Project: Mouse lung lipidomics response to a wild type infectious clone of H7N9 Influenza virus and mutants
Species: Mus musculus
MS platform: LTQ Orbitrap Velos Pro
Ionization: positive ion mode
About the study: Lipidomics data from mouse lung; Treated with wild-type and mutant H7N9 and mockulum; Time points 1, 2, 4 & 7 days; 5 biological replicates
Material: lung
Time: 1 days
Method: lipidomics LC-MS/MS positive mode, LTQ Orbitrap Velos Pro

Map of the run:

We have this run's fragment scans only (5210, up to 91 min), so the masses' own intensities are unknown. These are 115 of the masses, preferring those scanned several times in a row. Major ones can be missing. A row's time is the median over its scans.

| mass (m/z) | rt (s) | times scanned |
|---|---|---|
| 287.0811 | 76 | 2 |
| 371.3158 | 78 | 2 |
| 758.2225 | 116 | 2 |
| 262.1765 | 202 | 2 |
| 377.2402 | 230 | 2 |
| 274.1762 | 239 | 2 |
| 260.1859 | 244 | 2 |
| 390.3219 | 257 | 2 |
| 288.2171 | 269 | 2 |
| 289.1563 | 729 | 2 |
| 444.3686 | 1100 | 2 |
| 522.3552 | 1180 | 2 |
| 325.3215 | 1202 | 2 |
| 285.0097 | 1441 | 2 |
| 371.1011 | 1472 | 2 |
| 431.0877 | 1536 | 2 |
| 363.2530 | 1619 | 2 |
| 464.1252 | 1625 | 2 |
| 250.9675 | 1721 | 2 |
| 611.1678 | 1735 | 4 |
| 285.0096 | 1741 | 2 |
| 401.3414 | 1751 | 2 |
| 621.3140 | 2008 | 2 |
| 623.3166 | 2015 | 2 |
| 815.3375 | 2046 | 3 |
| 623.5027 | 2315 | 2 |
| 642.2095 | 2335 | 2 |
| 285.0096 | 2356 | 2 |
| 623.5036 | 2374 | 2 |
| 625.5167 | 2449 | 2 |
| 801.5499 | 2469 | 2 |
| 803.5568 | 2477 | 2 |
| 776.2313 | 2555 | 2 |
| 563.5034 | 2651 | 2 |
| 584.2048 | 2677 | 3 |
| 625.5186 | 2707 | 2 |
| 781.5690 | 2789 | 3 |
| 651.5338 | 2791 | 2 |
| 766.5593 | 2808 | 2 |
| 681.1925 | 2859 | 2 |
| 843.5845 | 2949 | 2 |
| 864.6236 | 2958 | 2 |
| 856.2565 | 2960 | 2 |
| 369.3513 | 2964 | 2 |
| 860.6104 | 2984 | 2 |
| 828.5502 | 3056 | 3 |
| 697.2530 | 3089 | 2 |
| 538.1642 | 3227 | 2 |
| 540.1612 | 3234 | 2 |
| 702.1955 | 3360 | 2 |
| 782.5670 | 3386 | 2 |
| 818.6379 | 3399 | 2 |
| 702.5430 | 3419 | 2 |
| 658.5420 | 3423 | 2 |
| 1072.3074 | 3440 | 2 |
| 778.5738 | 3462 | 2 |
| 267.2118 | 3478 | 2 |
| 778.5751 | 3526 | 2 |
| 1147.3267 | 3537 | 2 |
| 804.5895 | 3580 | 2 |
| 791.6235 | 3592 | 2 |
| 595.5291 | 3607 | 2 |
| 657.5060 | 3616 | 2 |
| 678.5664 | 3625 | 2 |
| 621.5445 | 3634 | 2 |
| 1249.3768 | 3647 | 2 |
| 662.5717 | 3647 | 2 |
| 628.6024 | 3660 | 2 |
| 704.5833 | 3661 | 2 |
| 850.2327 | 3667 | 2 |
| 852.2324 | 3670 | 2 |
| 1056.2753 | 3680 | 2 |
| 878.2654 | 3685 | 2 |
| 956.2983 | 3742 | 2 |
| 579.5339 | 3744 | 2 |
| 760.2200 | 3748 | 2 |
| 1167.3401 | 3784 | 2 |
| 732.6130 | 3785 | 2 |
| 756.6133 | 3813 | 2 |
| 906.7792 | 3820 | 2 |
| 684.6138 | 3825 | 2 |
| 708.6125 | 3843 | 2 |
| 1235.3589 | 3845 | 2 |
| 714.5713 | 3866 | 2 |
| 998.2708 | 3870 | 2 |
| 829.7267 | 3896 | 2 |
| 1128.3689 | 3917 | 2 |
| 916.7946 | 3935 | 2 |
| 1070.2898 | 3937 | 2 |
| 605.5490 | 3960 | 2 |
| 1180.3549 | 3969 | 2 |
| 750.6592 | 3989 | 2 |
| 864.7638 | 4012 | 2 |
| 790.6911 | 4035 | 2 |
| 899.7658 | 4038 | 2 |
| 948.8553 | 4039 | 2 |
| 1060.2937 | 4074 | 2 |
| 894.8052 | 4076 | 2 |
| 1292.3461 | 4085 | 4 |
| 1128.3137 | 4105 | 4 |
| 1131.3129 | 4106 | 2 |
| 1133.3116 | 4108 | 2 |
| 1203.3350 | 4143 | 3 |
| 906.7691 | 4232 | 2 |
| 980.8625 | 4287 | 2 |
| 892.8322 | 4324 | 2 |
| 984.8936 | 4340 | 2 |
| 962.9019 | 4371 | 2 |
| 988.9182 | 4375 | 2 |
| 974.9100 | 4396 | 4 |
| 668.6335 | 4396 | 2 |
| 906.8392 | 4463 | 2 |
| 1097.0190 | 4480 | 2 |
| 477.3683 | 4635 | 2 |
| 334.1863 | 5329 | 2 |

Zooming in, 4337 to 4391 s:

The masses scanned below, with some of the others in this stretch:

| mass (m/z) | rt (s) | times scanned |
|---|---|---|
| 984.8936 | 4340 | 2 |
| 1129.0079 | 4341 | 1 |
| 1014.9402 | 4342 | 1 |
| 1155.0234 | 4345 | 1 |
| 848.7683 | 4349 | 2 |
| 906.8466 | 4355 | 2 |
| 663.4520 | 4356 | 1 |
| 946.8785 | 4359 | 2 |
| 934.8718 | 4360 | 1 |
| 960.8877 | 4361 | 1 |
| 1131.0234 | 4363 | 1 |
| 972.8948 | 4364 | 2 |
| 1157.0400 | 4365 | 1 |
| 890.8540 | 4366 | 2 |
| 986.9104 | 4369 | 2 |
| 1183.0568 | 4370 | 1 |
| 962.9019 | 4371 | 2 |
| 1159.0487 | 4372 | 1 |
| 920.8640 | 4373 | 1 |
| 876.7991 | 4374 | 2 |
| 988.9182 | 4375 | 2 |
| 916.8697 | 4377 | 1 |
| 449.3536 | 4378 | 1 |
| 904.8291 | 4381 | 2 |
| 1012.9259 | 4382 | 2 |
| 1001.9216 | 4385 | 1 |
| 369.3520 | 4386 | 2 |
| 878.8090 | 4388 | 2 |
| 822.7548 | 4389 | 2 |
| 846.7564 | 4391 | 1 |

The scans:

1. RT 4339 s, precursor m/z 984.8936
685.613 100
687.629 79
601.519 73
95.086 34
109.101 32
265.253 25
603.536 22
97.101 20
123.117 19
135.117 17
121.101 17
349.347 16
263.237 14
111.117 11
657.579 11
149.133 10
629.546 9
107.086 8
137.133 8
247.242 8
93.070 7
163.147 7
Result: [M+NH4]+ of TG 60:4, C63H114O6 (rule-based lipid annotation).
Peaks:
- 687.629 C45H83O4+
- 685.613 C45H81O4+
- 657.579 C43H77O4+
- 603.536 C39H71O4+
- 601.519 C39H69O4+
- 349.347 C24H45O+
- 265.253 C18H33O+
- 263.237 C18H31O+
- 247.242 C18H31+
- 163.147 C12H19+
- 149.133 C11H17+
- 137.133 C10H17+
- 135.117 C10H15+
- 123.117 C9H15+
- 121.101 C9H13+
- 111.117 C8H15+
- 109.101 C8H13+
- 107.086 C8H11+
- 97.101 C7H13+
- 95.086 C7H11+
- 93.070 C7H9+

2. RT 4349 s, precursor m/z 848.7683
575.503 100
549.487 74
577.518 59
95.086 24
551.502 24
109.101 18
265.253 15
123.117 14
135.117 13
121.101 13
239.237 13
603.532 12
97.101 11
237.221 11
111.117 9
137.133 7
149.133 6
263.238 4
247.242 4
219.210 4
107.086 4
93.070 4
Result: [M+NH4]+ of TG 50:2, C53H98O6 (rule-based lipid annotation).
Peaks:
- 603.532 C39H71O4+
- 577.518 C37H69O4+
- 575.503 C37H67O4+
- 551.502 C35H67O4+
- 549.487 C35H65O4+
- 265.253 C18H33O+
- 263.238 C18H31O+
- 247.242 C18H31+
- 239.237 C16H31O+
- 237.221 C16H29O+
- 149.133 C11H17+
- 137.133 C10H17+
- 135.117 C10H15+
- 123.117 C9H15+
- 121.101 C9H13+
- 111.117 C8H15+
- 109.101 C8H13+
- 97.101 C7H13+
- 95.086 C7H11+

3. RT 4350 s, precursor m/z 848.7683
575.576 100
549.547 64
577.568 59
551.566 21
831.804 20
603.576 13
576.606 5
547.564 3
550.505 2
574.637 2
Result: Ion formula probably C53H102NO6+. A better scan would help confirm this.
Peaks:
- 576.606 C39H78NO+
- 575.576 C39H75O2+

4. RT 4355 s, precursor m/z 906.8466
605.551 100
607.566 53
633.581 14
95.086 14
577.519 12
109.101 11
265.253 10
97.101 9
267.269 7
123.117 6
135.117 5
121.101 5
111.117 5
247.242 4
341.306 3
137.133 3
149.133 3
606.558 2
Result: Level 3: TG 54:1 | C57H108O6 | [M+NH4]+.
Peaks:
- 633.581 C41H77O4+
- 607.566 C39H75O4+
- 605.551 C39H73O4+
- 577.519 C37H69O4+
- 267.269 C18H35O+
- 265.253 C18H33O+
- 135.117 C10H15+
- 123.117 C9H15+
- 121.101 C9H13+
- 111.117 C8H15+
- 109.101 C8H13+
- 97.101 C7H13+
- 95.086 C7H11+

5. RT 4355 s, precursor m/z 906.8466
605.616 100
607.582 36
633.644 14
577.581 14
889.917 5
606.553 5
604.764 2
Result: Ion formula probably C57H112NO6+.

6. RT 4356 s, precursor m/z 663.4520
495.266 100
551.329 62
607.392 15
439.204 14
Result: [M+H]+ of C42H63O4P, probably Tris(2,4-di-tert-butylphenyl)phosphate, CC(C)(C)c1ccc(OP(=O)(Oc2ccc(C(C)(C)C)cc2C(C)(C)C)Oc2ccc(C(C)(C)C)cc2C(C)(C)C)c(C(C)(C)C)c1.
Peaks:
- 607.392 C38H56O4P+
- 551.329 C34H48O4P+
- 495.266 C30H40O4P+
- 439.204 C26H32O4P+
Possible structures for C42H63O4P [M+H]+ (probability):
- Tris(2,4-di-tert-butylphenyl)phosphate, CC(C)(C)c1ccc(OP(=O)(Oc2ccc(C(C)(C)C)cc2C(C)(C)C)Oc2ccc(C(C)(C)C)cc2C(C)(C)C)c(C(C)(C)C)c1, p=0.80
- tris(3,5-ditert-butylphenyl) phosphate, CC(C)(C)c1cc(OP(=O)(Oc2cc(C(C)(C)C)cc(C(C)(C)C)c2)Oc2cc(C(C)(C)C)cc(C(C)(C)C)c2)cc(C(C)(C)C)c1, p=0.04
- none of these, p=0.16

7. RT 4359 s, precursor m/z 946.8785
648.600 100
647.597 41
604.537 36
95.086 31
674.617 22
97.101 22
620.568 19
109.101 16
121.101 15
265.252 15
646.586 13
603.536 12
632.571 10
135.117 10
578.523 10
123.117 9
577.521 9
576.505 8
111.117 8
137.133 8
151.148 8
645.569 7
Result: triacylglycerol; TG 57:2; C60H112O6; [M+NH4]+.
Peaks:
- 647.597 C42H79O4+
- 603.536 C39H71O4+
- 577.521 C37H69O4+
- 265.252 C18H33O+
- 151.148 C11H19+
- 137.133 C10H17+
- 135.117 C10H15+
- 123.117 C9H15+
- 121.101 C9H13+
- 111.117 C8H15+
- 109.101 C8H13+
- 97.101 C7H13+
- 95.086 C7H11+

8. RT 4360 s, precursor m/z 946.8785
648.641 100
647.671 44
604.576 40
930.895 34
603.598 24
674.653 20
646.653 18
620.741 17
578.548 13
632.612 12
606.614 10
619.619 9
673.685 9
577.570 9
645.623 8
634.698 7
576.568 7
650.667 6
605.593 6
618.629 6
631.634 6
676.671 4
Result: Composition C60H116NO6+; not identified further.
Peaks:
- 673.685 C46H89O2+
- 647.671 C44H87O2+
- 646.653 C43H84NO2+
- 578.548 C37H72NO3+

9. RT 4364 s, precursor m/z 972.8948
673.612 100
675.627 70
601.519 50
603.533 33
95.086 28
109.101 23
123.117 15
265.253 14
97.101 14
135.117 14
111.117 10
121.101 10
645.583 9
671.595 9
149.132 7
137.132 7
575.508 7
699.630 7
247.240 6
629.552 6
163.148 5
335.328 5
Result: [M+NH4]+ of TG 59:3, C62H114O6 (rule-based lipid annotation).
Peaks:
- 699.630 C46H83O4+
- 675.627 C44H83O4+
- 673.612 C44H81O4+
- 671.595 C44H79O4+
- 645.583 C42H77O4+
- 629.552 C41H73O4+
- 603.533 C39H71O4+
- 601.519 C39H69O4+
- 265.253 C18H33O+
- 163.148 C12H19+
- 149.132 C11H17+
- 137.132 C10H17+
- 135.117 C10H15+
- 123.117 C9H15+
- 121.101 C9H13+
- 111.117 C8H15+
- 109.101 C8H13+
- 97.101 C7H13+
- 95.086 C7H11+

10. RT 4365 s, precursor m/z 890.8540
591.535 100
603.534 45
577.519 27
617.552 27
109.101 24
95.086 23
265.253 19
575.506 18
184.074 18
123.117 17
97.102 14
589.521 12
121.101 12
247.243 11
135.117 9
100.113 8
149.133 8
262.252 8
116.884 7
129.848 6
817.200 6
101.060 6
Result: Ion formula probably C57H112NO5+.
Peaks:
- 591.535 C38H71O4+
- 577.519 C37H69O4+
- 265.253 C18H33O+
- 262.252 C18H32N+
- 247.243 C18H31+
- 149.133 C11H17+
- 135.117 C10H15+
- 123.117 C9H15+
- 121.101 C9H13+
- 109.101 C8H13+
- 101.060 C5H9O2+
- 97.102 C7H13+
- 95.086 C7H11+

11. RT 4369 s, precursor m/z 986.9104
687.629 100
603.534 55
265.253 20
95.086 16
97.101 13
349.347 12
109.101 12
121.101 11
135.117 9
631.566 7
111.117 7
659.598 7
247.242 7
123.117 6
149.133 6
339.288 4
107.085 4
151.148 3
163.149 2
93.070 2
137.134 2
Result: triacylglycerol; TG 60:3; C63H116O6; [M+NH4]+.
Peaks:
- 687.629 C45H83O4+
- 659.598 C43H79O4+
- 631.566 C41H75O4+
- 603.534 C39H71O4+
- 349.347 C24H45O+
- 339.288 C21H39O3+
- 265.253 C18H33O+
- 247.242 C18H31+
- 149.133 C11H17+
- 135.117 C10H15+
- 123.117 C9H15+
- 121.101 C9H13+
- 111.117 C8H15+
- 109.101 C8H13+
- 97.101 C7H13+
- 95.086 C7H11+

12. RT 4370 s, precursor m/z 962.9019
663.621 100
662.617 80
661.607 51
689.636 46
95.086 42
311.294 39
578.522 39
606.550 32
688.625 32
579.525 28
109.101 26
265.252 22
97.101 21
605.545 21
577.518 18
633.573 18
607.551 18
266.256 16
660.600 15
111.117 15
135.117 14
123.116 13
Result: Ion formula probably C61H118NO6+. What was isolated is the M+2 isotope of that ion.

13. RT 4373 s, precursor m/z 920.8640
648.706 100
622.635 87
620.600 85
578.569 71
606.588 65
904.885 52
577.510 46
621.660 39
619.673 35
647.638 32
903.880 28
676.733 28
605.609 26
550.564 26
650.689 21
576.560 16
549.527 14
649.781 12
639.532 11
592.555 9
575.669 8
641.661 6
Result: Composition C58H114NO6+; not identified further.

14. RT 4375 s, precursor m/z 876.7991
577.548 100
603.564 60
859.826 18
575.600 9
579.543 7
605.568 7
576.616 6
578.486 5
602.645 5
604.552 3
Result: Composition C55H106NO6+; not identified further. A better scan would help confirm this.

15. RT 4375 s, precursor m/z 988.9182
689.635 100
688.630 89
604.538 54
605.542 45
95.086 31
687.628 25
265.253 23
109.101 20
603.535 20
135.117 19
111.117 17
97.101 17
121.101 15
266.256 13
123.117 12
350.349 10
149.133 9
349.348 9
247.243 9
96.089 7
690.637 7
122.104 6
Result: Ion formula probably C63H120NO6+. What was isolated is the M+2 isotope of that ion.

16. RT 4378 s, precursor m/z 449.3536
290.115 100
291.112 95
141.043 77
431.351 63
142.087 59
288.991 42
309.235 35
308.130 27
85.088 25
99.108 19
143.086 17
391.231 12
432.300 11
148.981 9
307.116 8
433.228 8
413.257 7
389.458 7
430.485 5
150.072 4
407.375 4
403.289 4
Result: Fragments with one fitting formula: 143.086 C11H11+, 142.087 C7H12NO2+. No formula scored well. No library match.

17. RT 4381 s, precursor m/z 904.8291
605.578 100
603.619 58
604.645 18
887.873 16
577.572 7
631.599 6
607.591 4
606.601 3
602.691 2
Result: Composition C57H110NO6+; not identified further. A better scan would help confirm this.

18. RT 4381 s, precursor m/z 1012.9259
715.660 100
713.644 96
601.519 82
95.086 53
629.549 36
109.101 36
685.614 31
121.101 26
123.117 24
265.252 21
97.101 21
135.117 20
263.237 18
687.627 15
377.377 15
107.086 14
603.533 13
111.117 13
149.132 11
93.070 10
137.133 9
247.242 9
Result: triacylglycerol; TG 62:4; C65H118O6; [M+NH4]+.
Peaks:
- 715.660 C47H87O4+
- 713.644 C47H85O4+
- 687.627 C45H83O4+
- 685.614 C45H81O4+
- 629.549 C41H73O4+
- 603.533 C39H71O4+
- 601.519 C39H69O4+
- 377.377 C26H49O+
- 265.252 C18H33O+
- 263.237 C18H31O+
- 247.242 C18H31+
- 149.132 C11H17+
- 137.133 C10H17+
- 135.117 C10H15+
- 123.117 C9H15+
- 121.101 C9H13+
- 111.117 C8H15+
- 109.101 C8H13+
- 107.086 C8H11+
- 97.101 C7H13+
- 95.086 C7H11+
- 93.070 C7H9+

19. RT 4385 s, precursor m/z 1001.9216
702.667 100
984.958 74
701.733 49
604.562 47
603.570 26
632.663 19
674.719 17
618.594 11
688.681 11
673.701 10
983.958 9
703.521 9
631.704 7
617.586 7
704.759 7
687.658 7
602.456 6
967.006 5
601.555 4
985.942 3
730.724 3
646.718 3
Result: Ion formula probably C63H121N2O6+. This ion alone may not settle the call.

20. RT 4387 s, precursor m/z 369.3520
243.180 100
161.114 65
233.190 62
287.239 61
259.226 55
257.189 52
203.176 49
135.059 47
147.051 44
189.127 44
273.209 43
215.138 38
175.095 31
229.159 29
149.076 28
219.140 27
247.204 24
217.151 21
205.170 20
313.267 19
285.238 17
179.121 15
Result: Composition C27H45+; not identified further. A better scan would help confirm this. Some main peaks are unassigned, so the spectrum may be mixed.

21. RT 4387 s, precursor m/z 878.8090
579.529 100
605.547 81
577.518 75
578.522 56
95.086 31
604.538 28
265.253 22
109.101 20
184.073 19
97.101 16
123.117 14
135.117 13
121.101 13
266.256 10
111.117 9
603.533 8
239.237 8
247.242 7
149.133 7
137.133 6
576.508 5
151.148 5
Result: Ion formula probably C55H106NO6+. What was isolated is the M+2 isotope of that ion.

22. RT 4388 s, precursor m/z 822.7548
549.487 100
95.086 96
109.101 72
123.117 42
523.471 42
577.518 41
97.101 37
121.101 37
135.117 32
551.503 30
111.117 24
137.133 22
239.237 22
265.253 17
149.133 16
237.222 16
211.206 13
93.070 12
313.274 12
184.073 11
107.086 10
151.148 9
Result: Lipid: TG 48:1 (C51H96O6, [M+NH4]+). Only the total of carbons and double bonds is known.
Peaks:
- 577.518 C37H69O4+
- 551.503 C35H67O4+
- 549.487 C35H65O4+
- 523.471 C33H63O4+
- 313.274 C19H37O3+
- 265.253 C18H33O+
- 239.237 C16H31O+
- 237.222 C16H29O+
- 211.206 C14H27O+
- 151.148 C11H19+
- 149.133 C11H17+
- 137.133 C10H17+
- 135.117 C10H15+
- 123.117 C9H15+
- 121.101 C9H13+
- 111.117 C8H15+
- 109.101 C8H13+
- 107.086 C8H11+
- 97.101 C7H13+
- 95.086 C7H11+
- 93.070 C7H9+

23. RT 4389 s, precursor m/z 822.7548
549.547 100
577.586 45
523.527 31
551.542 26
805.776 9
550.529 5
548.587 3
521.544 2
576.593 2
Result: Composition C51H100NO6+; not identified further. A better scan would help confirm this.
Peaks:
- 551.542 C36H71O3+

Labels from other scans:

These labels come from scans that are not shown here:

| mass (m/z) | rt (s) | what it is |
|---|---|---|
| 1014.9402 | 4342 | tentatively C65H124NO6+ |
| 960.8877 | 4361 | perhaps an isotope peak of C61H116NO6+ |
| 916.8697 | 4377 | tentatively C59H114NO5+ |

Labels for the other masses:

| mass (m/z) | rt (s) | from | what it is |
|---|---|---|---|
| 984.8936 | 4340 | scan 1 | TG 60:4, C63H114O6 [M+NH4]+ |
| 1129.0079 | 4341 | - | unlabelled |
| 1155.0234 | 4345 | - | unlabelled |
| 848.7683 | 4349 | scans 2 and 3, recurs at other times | TG 50:2, C53H98O6 [M+NH4]+ (perhaps background, or a peak's tail) |
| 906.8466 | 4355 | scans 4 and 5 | TG 54:1, C57H108O6 [M+NH4]+ |
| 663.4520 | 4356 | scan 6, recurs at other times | likely Tris(2,4-di-tert-butylphenyl)phosphate, C42H63O4P [M+H]+, usually a lab contaminant (perhaps background, or a peak's tail) |
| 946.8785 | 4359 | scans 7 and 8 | TG 57:2, C60H112O6 [M+NH4]+ |
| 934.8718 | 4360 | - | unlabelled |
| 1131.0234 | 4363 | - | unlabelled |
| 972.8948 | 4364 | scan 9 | TG 59:3, C62H114O6 [M+NH4]+ |
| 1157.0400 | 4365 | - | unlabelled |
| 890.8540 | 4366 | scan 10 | tentatively C57H112NO5+ |
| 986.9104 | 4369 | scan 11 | TG 60:3, C63H116O6 [M+NH4]+ |
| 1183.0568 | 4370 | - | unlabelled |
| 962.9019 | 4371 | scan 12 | perhaps an isotope peak of C61H118NO6+ |
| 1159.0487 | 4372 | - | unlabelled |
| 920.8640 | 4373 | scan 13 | probably C58H114NO6+ |
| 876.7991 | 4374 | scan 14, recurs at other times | probably C55H106NO6+ (perhaps background, or a peak's tail) |
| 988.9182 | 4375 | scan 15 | perhaps an isotope peak of C63H120NO6+ |
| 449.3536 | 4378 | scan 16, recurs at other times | unlabelled (perhaps background, or a peak's tail) |
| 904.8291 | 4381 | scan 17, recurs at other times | probably C57H110NO6+ (perhaps background, or a peak's tail) |
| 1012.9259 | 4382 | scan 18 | TG 62:4, C65H118O6 [M+NH4]+ |
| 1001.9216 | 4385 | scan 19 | tentatively C63H121N2O6+ |
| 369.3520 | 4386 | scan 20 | probably C27H45+ (the spectrum may be mixed) |
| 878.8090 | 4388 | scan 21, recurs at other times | perhaps an isotope peak of C55H106NO6+ (perhaps background, or a peak's tail) |
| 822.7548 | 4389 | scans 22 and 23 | TG 48:1, C51H96O6 [M+NH4]+ |
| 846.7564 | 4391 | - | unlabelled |